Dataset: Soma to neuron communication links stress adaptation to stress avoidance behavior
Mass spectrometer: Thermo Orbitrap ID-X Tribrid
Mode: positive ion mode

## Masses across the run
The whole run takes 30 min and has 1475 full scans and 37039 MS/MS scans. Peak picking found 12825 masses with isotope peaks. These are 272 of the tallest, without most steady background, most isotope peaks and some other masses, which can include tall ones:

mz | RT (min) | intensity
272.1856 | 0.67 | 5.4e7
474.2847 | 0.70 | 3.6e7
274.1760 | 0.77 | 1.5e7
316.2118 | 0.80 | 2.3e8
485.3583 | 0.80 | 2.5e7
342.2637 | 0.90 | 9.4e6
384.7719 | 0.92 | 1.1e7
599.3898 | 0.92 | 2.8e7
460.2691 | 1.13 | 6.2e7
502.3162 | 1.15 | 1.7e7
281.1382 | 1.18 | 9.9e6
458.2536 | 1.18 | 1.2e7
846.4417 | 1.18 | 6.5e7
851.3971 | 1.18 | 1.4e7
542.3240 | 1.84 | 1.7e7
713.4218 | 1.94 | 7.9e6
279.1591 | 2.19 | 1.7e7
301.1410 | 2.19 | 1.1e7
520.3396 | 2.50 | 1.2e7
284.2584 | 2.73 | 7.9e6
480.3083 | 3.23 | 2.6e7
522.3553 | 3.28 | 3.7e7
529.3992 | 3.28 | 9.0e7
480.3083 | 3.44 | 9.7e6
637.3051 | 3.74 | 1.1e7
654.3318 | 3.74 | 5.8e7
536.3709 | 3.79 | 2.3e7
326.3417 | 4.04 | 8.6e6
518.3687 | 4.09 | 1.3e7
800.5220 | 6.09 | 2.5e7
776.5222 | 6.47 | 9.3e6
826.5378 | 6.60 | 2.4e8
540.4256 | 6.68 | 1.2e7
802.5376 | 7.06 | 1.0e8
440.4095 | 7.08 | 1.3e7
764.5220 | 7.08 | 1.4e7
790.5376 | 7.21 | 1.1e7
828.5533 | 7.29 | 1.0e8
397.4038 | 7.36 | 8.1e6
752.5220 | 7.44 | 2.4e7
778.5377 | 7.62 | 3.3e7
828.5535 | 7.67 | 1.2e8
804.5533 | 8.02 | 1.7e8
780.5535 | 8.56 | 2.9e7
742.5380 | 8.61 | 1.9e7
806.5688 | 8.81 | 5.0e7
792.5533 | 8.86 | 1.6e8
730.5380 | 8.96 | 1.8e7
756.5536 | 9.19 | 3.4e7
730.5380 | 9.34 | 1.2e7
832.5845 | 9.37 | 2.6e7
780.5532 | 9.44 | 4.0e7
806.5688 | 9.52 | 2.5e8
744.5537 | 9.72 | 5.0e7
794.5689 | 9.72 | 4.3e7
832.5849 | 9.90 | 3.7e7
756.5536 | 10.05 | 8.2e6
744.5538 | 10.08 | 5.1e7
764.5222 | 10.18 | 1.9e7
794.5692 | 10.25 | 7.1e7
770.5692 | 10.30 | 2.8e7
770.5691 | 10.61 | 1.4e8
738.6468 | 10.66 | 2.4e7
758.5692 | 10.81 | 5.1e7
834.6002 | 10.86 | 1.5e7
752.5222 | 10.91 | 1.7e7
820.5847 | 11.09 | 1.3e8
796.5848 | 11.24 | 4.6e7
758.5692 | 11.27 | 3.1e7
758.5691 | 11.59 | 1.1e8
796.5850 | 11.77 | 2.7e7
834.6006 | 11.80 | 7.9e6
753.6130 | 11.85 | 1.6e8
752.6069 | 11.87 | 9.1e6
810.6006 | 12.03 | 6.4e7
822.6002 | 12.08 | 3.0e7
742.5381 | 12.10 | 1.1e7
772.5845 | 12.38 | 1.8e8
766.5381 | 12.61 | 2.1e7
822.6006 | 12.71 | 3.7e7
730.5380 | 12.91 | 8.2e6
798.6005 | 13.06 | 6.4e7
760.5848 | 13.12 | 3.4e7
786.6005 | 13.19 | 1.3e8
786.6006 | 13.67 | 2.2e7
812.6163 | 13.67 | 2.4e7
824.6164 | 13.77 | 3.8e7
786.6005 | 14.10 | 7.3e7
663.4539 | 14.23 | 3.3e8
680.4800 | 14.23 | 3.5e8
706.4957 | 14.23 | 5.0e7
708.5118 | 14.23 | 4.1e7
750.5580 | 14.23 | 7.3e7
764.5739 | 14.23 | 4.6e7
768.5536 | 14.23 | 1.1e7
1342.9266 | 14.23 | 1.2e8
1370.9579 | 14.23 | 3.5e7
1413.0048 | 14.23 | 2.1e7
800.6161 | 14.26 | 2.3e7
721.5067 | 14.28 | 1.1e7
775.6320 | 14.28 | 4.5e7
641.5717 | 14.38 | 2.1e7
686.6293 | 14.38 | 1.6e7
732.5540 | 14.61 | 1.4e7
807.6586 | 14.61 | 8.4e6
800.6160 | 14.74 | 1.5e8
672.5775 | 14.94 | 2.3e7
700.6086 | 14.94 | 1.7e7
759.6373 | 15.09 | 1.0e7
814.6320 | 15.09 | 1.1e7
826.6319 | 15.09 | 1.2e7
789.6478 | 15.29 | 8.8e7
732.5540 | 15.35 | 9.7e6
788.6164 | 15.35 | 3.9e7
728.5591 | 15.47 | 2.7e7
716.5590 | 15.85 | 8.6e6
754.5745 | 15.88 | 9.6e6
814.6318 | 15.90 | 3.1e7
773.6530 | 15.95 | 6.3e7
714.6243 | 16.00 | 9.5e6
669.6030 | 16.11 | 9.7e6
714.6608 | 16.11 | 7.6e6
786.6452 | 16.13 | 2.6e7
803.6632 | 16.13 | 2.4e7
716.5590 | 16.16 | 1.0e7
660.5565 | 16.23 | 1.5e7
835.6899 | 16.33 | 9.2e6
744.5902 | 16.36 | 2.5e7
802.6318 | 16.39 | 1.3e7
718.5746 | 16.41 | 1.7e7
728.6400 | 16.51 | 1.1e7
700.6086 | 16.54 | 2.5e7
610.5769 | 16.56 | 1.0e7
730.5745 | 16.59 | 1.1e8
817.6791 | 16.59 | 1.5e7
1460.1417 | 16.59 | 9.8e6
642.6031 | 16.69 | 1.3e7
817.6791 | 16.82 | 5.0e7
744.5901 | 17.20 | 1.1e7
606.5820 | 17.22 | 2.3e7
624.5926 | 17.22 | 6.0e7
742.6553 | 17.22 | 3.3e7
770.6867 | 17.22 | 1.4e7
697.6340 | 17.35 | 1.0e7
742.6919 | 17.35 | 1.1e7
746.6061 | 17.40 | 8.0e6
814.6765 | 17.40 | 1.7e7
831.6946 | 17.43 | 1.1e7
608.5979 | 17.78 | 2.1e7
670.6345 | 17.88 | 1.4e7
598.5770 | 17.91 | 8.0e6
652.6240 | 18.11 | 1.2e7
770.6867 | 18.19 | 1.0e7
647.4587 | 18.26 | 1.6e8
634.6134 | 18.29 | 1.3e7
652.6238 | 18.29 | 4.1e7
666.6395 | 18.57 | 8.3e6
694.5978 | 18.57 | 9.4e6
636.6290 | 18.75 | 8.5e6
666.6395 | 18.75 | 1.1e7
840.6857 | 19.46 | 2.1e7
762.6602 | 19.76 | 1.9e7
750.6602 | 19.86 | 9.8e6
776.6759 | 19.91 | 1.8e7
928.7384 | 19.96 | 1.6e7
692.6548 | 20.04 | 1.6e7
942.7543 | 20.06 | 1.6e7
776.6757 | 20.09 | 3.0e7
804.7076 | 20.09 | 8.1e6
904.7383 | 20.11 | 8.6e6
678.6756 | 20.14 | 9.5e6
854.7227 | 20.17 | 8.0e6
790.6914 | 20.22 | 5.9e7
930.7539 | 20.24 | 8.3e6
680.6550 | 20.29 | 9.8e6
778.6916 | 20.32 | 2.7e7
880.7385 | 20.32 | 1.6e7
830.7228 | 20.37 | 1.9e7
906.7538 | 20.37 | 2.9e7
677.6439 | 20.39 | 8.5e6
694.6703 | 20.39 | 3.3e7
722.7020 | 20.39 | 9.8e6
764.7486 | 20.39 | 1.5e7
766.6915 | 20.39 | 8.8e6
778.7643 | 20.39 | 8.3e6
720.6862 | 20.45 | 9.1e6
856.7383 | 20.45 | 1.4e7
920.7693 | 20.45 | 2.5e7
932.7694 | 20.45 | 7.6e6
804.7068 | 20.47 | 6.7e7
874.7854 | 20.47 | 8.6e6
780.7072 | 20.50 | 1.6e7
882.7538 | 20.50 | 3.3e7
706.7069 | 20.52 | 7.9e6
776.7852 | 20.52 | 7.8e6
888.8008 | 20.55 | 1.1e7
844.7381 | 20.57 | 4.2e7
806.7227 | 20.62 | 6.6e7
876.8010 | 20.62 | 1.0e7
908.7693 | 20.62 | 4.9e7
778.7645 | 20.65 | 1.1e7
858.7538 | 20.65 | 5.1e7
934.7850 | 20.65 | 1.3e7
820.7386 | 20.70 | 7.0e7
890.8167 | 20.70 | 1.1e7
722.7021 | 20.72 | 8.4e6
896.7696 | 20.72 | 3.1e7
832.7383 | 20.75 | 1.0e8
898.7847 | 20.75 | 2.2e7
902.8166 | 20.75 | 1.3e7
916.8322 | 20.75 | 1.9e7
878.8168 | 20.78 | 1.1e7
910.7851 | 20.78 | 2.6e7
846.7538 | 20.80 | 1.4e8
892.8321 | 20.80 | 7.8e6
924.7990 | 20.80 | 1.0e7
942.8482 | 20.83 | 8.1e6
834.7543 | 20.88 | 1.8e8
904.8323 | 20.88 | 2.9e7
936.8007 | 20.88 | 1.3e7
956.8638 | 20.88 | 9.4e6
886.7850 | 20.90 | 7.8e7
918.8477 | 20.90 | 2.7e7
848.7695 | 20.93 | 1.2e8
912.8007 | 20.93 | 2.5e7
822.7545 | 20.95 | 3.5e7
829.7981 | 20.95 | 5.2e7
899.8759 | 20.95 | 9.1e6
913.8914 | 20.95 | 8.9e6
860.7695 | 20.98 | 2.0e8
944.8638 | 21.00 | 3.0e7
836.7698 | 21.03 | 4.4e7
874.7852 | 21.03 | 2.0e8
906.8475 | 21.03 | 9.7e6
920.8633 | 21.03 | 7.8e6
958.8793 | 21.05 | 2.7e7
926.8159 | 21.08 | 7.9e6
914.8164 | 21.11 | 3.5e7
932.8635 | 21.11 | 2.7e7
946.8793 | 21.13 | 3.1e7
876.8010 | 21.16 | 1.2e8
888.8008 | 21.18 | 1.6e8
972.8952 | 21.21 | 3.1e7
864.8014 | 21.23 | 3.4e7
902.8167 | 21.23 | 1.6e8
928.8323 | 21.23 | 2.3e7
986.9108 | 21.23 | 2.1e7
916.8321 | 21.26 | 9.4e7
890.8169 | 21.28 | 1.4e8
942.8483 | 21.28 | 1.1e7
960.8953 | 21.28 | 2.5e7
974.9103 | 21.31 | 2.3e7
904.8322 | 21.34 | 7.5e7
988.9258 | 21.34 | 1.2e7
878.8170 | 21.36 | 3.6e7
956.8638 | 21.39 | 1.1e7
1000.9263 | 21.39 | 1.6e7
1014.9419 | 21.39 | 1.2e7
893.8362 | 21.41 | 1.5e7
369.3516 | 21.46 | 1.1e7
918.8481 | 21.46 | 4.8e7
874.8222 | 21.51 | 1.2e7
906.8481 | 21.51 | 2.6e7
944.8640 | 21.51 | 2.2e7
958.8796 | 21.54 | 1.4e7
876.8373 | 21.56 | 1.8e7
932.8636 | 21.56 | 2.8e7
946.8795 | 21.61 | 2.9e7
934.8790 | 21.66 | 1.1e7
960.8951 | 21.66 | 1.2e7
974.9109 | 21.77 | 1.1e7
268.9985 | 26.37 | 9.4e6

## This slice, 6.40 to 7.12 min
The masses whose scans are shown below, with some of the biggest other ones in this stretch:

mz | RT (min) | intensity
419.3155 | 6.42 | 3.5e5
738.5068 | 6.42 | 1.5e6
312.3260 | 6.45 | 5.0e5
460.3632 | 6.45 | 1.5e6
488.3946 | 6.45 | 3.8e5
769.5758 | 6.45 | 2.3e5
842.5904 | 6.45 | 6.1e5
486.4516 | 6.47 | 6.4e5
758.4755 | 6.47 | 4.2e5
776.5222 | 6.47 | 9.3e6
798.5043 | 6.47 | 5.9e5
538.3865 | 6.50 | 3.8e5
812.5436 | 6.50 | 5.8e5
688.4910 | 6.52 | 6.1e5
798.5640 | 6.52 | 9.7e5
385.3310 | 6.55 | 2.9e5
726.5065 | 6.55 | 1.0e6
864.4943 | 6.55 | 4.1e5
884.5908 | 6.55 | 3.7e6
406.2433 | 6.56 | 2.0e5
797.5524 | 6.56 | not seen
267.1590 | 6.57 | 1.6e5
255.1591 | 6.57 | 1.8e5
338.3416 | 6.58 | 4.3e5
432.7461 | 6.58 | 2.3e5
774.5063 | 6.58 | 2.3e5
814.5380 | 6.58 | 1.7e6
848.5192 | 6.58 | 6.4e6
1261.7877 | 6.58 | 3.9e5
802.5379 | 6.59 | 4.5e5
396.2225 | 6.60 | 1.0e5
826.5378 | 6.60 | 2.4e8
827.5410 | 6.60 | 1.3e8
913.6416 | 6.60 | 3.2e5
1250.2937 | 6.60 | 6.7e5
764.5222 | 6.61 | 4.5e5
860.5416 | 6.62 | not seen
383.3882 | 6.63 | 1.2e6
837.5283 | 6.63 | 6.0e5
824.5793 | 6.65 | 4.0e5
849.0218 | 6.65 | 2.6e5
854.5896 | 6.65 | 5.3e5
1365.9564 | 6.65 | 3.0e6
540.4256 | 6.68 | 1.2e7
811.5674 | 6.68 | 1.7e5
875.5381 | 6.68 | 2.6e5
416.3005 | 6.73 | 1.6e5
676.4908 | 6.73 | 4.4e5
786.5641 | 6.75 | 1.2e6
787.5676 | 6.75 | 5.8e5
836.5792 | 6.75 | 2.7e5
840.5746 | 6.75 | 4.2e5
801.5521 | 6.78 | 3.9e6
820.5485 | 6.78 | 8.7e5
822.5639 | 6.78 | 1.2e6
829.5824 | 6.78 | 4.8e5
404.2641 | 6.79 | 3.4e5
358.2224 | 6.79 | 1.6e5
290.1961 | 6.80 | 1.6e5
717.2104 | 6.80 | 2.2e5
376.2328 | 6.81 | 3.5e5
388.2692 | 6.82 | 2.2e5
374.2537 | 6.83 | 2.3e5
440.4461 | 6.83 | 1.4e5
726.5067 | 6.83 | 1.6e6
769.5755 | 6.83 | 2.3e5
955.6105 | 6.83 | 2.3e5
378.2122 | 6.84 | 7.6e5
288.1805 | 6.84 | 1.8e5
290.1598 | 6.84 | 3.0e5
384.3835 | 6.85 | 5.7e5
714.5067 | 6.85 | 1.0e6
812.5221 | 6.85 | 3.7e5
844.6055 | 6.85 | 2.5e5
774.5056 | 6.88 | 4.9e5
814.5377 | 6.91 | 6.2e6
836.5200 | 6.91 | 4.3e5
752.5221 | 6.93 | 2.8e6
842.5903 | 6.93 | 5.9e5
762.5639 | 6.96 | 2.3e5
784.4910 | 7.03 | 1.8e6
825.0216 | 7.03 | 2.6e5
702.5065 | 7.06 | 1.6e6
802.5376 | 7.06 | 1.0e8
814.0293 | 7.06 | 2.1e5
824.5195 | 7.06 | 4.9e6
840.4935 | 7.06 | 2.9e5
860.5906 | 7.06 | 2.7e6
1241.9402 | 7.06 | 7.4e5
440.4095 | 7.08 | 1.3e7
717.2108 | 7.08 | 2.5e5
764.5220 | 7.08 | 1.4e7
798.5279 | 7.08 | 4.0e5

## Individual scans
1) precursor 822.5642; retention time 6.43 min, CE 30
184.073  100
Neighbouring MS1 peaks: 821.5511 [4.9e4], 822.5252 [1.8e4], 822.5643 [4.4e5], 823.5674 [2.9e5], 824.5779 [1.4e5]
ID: Ion C46H81NO9P+, likely [M+H]+ of C46H80NO9P; structure open. Estimated probability 0.89. Likely class: Glycerophospholipids.
Peak formulas, by exact mass:
- 184.073 C5H15NO4P+

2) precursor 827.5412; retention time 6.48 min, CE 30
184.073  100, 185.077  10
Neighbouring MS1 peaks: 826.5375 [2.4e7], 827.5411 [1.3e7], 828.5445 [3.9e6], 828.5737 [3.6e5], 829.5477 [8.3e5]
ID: Lipid PC 40:10 (C48H76NO8P, [M+H]+); chains and positions are not fixed. What was isolated is the M+1 isotope of that ion. Estimated probability 0.92.

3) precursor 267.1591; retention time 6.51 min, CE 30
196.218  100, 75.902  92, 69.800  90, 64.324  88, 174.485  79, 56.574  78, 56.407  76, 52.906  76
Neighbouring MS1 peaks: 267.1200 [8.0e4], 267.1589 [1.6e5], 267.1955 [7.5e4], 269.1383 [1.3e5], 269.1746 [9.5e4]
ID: Best ion formula, uncertain: C15H23O4+. A better scan would help confirm this. Some main peaks are unassigned, so the spectrum may be mixed.

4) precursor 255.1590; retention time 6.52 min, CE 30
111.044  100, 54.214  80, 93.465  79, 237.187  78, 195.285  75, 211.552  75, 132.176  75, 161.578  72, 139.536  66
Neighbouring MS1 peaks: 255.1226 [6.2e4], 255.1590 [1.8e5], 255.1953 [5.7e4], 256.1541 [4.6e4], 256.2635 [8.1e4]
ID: Ion formula C14H23O4+; adduct and structure open. A better scan would help confirm this. Some main peaks are unassigned, so the spectrum may be mixed.

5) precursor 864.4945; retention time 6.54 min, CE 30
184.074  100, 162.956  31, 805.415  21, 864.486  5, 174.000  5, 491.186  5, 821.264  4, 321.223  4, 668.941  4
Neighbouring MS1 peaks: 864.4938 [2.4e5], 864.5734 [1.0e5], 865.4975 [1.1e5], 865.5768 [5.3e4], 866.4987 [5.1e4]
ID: Probably PC 40:10, C48H76NO8P, as [M+K]+. Another ion of the same compound would help confirm this. Estimated probability 0.89.
Peak formulas, by exact mass:
- 162.956 C2H5KO4P+
- 864.486 precursor

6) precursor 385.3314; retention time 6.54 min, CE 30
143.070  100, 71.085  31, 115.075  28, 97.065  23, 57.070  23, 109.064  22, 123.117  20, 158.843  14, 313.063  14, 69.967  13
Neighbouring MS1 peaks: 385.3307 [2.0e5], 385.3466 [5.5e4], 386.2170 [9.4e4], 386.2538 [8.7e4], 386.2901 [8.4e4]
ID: Ion formula C23H45O4+; adduct and structure open. Estimated probability 0.99.
Peak formulas, by exact mass:
- 57.070 C4H9+
- 71.085 C5H11+
- 97.065 C6H9O+
- 109.064 C7H9O+
- 115.075 C6H11O2+
- 123.117 C9H15+
- 143.070 C7H11O3+

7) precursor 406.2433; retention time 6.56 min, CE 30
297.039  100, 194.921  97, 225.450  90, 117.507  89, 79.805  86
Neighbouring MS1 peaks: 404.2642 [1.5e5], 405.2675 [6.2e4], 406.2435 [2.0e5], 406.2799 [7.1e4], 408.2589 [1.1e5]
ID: Best ion formula, uncertain: C19H36NO8+. A better scan would help confirm this. Some main peaks are unassigned, so the spectrum may be mixed.

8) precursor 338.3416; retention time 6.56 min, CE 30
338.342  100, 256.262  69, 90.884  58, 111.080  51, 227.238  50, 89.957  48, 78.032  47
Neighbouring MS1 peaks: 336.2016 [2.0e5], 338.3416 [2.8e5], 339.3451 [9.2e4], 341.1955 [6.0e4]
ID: Best ion formula, uncertain: C22H44NO+.

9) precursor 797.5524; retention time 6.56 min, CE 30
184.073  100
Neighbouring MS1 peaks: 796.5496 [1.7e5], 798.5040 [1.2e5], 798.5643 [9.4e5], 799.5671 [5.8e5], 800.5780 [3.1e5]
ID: Probably PC 36:5;O, C44H78NO9P, as [M+H]+. What was isolated is the M+1 isotope of that ion. Estimated probability 0.79.

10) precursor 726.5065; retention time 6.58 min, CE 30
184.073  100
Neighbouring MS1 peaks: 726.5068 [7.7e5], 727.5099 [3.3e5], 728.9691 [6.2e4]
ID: Ion C40H73NO8P+, likely [M+H]+ of C40H72NO8P; structure open. Estimated probability 0.95. Likely class: Glycerophospholipids.
Peak formulas, by exact mass:
- 184.073 C5H15NO4P+

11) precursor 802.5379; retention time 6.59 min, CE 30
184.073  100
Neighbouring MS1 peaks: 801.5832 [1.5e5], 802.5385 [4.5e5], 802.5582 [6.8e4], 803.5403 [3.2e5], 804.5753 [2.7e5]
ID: Level 3: PC 38:8 | C46H76NO8P | [M+H]+. Only the total of carbons and double bonds is known.
Peak formulas, by exact mass:
- 184.073 C5H15NO4P+

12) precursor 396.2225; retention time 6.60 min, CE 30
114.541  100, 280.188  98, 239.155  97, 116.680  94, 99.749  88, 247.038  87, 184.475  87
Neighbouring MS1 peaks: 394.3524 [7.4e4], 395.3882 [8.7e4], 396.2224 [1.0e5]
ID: Best ion formula, uncertain: C17H34NO9+. Another ion of the same compound would help confirm this. Some main peaks are unassigned, so the spectrum may be mixed.

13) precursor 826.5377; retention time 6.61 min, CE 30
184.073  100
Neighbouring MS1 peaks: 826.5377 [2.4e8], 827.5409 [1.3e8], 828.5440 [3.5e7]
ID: Comes out with scan 5, and together they fit one molecule, C48H76NO8P, as [M+K]+ there and [M+H]+ here. Lipid PC 40:10 (C48H76NO8P, [M+H]+); chains and positions are not fixed. Estimated probability 0.99.
Peak formulas, by exact mass:
- 184.073 C5H15NO4P+

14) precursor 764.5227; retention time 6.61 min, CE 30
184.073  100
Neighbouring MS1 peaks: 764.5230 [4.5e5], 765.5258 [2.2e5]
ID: Ion formula C43H75NO8P+; adduct and structure open. Estimated probability 0.99. Likely class: Glycerophospholipids.
Peak formulas, by exact mass:
- 184.073 C5H15NO4P+

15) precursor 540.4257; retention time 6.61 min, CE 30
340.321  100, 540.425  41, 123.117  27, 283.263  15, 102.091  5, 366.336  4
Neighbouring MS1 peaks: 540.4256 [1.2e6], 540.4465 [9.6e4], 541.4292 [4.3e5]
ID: Ion formula C31H58NO6+; adduct and structure open. Estimated probability 0.96. Likely class: Fatty Acyls.
Peak formulas, by exact mass:
- 102.091 C5H12NO+
- 123.117 C9H15+
- 283.263 C18H35O2+
- 340.321 C21H42NO2+
- 366.336 C23H44NO2+
- 540.425 precursor

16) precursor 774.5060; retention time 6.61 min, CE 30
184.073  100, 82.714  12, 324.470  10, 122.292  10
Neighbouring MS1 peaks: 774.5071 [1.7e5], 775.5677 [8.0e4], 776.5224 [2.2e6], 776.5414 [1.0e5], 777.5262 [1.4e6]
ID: Ion formula C42H74NNaO8P+; adduct and structure open. A better scan would help confirm this. Estimated probability 0.93.

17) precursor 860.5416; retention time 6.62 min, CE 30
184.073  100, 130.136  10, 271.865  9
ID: Ion formula C46H80NNaO10P+; adduct and structure open. Another ion of the same compound would help confirm this. Estimated probability 0.96.

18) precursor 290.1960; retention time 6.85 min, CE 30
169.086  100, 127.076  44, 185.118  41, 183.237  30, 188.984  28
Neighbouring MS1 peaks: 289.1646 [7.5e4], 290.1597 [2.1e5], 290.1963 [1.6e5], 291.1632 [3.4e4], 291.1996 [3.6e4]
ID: Best ion formula, uncertain: C14H28NO5+. A better scan would help confirm this. Some main peaks are unassigned, so the spectrum may be mixed. The spectrum may be mixed.

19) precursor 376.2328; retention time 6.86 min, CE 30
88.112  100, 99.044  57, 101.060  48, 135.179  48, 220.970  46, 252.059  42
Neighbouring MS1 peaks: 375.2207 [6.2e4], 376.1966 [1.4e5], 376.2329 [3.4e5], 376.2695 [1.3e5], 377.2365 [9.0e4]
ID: Best ion formula, uncertain: C18H34NO7+. A better scan would help confirm this. Estimated probability 0.86.
Peak formulas, by exact mass:
- 88.112 C5H14N+
- 99.044 C5H7O2+
- 101.060 C5H9O2+

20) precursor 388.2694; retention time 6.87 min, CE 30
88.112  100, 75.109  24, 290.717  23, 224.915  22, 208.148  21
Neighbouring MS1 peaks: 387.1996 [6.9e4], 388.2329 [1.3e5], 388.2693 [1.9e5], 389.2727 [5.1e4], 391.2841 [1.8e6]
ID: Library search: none. Tentative formulas, best first: C20H38NO6+, score 0.10. Fragments with one fitting formula: 88.112 C5H14N+. The spectrum may be mixed.

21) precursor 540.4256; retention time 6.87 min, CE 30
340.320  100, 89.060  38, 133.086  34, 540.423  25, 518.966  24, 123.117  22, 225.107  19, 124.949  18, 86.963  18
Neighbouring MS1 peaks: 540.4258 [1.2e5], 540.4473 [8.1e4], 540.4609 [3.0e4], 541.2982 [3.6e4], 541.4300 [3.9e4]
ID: Best ion formula, uncertain: C31H58NO6+. Estimated probability 0.61. The spectrum may be mixed.
Peak formulas, by exact mass:
- 123.117 C9H15+
- 340.320 C21H42NO2+
- 540.423 precursor

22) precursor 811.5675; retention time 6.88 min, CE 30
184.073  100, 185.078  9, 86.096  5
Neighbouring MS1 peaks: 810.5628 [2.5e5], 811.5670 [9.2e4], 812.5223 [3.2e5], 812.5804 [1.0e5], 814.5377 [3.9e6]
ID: Best ion formula, uncertain: C45H81NO9P+.

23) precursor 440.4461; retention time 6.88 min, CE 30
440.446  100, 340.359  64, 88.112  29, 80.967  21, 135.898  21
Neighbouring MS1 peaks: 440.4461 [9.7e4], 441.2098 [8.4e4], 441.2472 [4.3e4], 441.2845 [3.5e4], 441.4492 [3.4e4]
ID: Best ion formula, uncertain: C28H58NO2+. The spectrum may be mixed.

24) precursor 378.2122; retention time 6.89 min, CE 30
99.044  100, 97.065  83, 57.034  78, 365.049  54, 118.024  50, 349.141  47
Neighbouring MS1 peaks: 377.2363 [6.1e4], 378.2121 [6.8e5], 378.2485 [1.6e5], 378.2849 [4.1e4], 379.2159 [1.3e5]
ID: Ion C17H32NO8+, likely [M+NH4]+ of C17H28O8; structure open. A better scan would help confirm this. Estimated probability 0.86.
Peak formulas, by exact mass:
- 57.034 C3H5O+
- 97.065 C6H9O+
- 99.044 C5H7O2+
Ranked candidates for C17H28O8 [M+NH4]+:
- C(OCC(COCC1CO1)(COCC1CO1)COCC1CO1)C1CO1 (34%)
- CCC(=O)OCC(COC(=O)CC)(COC(=O)CC)COC(=O)CC (5%)
- something else (61%)

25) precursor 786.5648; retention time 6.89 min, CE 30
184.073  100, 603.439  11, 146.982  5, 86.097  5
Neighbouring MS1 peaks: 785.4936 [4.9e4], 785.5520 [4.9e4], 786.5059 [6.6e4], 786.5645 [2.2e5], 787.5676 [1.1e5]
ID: Best ion formula, uncertain: C43H81NO9P+.
Peak formulas, by exact mass:
- 86.097 C5H12N+
- 184.073 C5H15NO4P+

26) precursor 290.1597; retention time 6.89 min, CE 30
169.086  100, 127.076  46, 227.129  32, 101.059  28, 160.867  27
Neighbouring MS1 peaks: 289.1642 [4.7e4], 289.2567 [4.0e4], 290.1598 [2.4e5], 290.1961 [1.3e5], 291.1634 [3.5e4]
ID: Best ion formula, uncertain: C13H24NO6+. Estimated probability 0.85.
Peak formulas, by exact mass:
- 101.059 C5H9O2+
- 127.076 C7H11O2+
- 169.086 C9H13O3+
Ranked candidates for C13H23NO6 [M+H]+:
- diethyl 2-[(2S)-4-methyl-1-nitropentan-2-yl]propanedioate, CCOC(=O)C(C(=O)OCC)C(CC(C)C)C[N+](=O)[O-] (18%)
- something else (82%)

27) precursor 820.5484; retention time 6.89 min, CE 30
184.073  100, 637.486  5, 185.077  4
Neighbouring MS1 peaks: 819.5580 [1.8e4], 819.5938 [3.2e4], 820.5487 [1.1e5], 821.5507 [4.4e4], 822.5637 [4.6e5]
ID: Probably PC 38:7;O, C46H78NO9P, as [M+H]+. Estimated probability 0.88.
Peak formulas, by exact mass:
- 184.073 C5H15NO4P+

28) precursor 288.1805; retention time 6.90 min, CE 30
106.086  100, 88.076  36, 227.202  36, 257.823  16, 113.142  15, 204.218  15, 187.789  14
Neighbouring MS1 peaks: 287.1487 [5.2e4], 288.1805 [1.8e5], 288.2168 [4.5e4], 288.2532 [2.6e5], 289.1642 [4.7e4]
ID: Best ion formula, uncertain: C14H26NO5+. A better scan would help confirm this. Estimated probability 0.90. The spectrum may be mixed.
Peak formulas, by exact mass:
- 88.076 C4H10NO+
- 106.086 C4H12NO2+

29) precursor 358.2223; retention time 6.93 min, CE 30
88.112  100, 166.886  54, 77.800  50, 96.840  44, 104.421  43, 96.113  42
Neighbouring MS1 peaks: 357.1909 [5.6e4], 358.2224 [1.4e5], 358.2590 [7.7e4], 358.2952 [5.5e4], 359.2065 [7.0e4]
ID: Best ion formula, uncertain: C18H32NO6+. A better scan would help confirm this. Some main peaks are unassigned, so the spectrum may be mixed. The spectrum may be mixed.

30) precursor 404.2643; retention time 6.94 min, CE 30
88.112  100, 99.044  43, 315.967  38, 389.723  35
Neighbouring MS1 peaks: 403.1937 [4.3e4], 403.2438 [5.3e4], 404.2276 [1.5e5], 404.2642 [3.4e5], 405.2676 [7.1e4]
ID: Best ion formula, uncertain: C20H38NO7+. Estimated probability 0.85.
Peak formulas, by exact mass:
- 88.112 C5H14N+
- 99.044 C5H7O2+

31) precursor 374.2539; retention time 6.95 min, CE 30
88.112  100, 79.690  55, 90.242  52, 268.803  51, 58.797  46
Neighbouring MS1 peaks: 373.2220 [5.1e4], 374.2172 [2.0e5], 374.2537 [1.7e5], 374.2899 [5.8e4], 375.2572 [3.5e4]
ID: Best ion formula, uncertain: C19H36NO6+. A better scan would help confirm this. Some main peaks are unassigned, so the spectrum may be mixed. The spectrum may be mixed.

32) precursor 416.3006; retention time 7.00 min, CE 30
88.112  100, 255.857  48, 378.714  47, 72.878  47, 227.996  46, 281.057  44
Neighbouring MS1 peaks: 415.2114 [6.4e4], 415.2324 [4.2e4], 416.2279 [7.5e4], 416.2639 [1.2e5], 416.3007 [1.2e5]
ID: Best ion formula, uncertain: C22H42NO6+. A better scan would help confirm this. Some main peaks are unassigned, so the spectrum may be mixed. The spectrum may be mixed.

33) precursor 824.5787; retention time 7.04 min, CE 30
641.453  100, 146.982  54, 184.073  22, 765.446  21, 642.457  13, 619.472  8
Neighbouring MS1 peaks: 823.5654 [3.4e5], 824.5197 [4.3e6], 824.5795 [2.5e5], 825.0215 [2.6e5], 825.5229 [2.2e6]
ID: Probably PC 38:5;O, C46H82NO9P, as [M+H]+. A better scan would help confirm this. Estimated probability 0.77. The spectrum may be mixed.
Peak formulas, by exact mass:
- 184.073 C5H15NO4P+
- 641.453 C36H66O7P+

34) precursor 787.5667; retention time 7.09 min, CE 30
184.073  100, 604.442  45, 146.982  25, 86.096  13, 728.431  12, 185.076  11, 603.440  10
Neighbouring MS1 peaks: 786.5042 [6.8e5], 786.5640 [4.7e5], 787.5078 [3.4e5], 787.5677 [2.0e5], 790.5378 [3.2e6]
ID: Best ion formula, uncertain: C43H81NO9P+. The spectrum may be mixed.

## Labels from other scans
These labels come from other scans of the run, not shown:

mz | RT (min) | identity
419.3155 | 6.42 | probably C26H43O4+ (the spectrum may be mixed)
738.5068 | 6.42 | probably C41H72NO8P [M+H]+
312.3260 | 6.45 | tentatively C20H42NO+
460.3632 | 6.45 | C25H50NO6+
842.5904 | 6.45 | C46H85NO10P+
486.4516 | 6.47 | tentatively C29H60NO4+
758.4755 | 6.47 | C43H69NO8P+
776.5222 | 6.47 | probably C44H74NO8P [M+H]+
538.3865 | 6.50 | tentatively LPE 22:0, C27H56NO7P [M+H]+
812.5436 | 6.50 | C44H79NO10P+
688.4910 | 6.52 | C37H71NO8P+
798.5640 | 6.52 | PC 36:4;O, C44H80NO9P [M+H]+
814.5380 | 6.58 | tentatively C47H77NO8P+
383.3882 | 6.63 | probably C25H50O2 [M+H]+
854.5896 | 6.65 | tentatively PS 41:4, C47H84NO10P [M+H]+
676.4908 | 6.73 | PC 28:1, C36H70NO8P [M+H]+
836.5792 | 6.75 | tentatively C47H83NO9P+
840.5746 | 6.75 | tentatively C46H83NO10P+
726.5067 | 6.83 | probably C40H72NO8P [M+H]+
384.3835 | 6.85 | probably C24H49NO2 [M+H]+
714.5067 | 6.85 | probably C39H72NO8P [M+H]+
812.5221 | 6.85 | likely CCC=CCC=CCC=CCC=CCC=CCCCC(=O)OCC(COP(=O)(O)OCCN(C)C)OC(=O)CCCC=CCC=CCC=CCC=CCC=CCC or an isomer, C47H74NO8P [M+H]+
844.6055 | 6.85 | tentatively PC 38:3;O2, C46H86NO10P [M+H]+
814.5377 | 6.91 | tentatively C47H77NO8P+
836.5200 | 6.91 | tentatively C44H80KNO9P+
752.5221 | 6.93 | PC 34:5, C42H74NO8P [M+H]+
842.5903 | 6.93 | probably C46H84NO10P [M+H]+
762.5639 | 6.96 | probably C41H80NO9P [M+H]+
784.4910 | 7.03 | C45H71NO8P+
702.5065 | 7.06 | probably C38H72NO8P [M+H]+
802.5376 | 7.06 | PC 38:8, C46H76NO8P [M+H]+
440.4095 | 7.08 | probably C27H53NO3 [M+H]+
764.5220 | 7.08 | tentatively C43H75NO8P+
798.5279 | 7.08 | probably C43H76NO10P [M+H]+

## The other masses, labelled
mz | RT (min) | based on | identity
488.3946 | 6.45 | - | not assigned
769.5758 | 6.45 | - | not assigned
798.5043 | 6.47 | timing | probably [M+Na]+ of the molecule that gives 776.5222 (C44H74NO8P)
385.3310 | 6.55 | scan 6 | C23H45O4+
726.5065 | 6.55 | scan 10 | probably C40H72NO8P [M+H]+
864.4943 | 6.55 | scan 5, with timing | probably [M+K]+ of the molecule that gives 826.5378 (PC 40:10)
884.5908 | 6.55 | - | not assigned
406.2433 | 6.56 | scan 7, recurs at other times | tentatively C19H36NO8+ (the spectrum may be mixed) (perhaps background, or a peak's tail)
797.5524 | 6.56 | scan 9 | perhaps an isotope peak of C44H79NO9P+ (not in the survey scan, so doubtful)
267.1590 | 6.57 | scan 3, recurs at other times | tentatively C15H23O4+ (the spectrum may be mixed) (perhaps background, or a peak's tail)
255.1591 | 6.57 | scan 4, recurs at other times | probably C14H23O4+ (the spectrum may be mixed) (perhaps background, or a peak's tail)
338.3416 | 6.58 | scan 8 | tentatively C22H44NO+
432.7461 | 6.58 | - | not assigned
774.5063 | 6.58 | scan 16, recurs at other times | probably C42H74NNaO8P+ (perhaps background, or a peak's tail)
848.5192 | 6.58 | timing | probably [M+Na]+ of the molecule that gives 826.5378 (PC 40:10)
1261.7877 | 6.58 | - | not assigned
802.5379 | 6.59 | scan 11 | PC 38:8, C46H76NO8P [M+H]+
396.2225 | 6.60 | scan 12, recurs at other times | tentatively C17H34NO9+ (the spectrum may be mixed) (perhaps background, or a peak's tail)
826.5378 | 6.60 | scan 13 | PC 40:10, C48H76NO8P [M+H]+
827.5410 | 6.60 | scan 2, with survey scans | probably an isotope peak of 826.5378
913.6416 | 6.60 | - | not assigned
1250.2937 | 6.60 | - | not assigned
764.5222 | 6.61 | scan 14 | C43H75NO8P+
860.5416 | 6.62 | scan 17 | probably C46H80NNaO10P+ (not in the survey scan, so doubtful)
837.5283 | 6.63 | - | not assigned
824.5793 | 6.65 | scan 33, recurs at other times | likely PC 38:5;O, C46H82NO9P [M+H]+ (the spectrum may be mixed) (perhaps background, or a peak's tail)
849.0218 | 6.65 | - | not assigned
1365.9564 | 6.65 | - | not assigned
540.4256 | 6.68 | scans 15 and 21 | C31H58NO6+
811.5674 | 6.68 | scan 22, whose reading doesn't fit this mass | not assigned
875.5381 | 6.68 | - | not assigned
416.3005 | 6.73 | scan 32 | tentatively C22H42NO6+ (the spectrum may be mixed)
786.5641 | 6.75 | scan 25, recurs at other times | tentatively C43H81NO9P+ (perhaps background, or a peak's tail)
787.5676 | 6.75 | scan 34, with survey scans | probably an isotope peak of 786.5641
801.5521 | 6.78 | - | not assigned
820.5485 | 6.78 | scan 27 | likely PC 38:7;O, C46H78NO9P [M+H]+
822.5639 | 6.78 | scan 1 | probably C46H80NO9P [M+H]+
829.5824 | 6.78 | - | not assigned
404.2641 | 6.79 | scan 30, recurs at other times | tentatively C20H38NO7+ (perhaps background, or a peak's tail)
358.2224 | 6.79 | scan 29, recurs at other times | tentatively C18H32NO6+ (the spectrum may be mixed) (perhaps background, or a peak's tail)
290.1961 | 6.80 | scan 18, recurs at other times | tentatively C14H28NO5+ (the spectrum may be mixed) (perhaps background, or a peak's tail)
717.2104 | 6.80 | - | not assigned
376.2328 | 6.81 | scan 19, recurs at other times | tentatively C18H34NO7+ (perhaps background, or a peak's tail)
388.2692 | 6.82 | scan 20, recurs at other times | not assigned (perhaps background, or a peak's tail)
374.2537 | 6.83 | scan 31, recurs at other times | tentatively C19H36NO6+ (the spectrum may be mixed) (perhaps background, or a peak's tail)
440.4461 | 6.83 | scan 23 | tentatively C28H58NO2+ (the spectrum may be mixed)
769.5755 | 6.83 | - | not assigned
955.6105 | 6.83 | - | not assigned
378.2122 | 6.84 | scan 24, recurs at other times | probably C17H28O8 [M+NH4]+ (perhaps background, or a peak's tail)
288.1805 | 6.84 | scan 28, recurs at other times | tentatively C14H26NO5+ (the spectrum may be mixed) (perhaps background, or a peak's tail)
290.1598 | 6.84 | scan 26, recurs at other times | tentatively C13H24NO6+ (perhaps background, or a peak's tail)
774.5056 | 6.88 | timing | probably [M+Na]+ of the molecule that gives 752.5221 (PC 34:5)
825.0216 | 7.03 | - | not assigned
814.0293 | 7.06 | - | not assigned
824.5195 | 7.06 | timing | probably [M+Na]+ of the molecule that gives 802.5376 (PC 38:8)
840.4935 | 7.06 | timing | probably [M+K]+ of the molecule that gives 802.5376 (PC 38:8)
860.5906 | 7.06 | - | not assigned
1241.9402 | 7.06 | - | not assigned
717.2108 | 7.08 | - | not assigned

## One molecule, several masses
- At 6.47 min, 2 masses probably come from one molecule, C44H74NO8P: 776.5222 [M+H]+ and 798.5043 [M+Na]+.
- At 6.60 min, 3 masses probably come from one molecule, PC 40:10 (C48H76NO8P): 826.5378 [M+H]+, 848.5192 [M+Na]+ and 864.4943 [M+K]+.
- At 6.93 min, 2 masses probably come from one molecule, PC 34:5 (C42H74NO8P): 752.5221 [M+H]+ and 774.5056 [M+Na]+.
- At 7.06 min, 3 masses probably come from one molecule, PC 38:8 (C46H76NO8P): 802.5376 [M+H]+, 824.5195 [M+Na]+ and 840.4935 [M+K]+.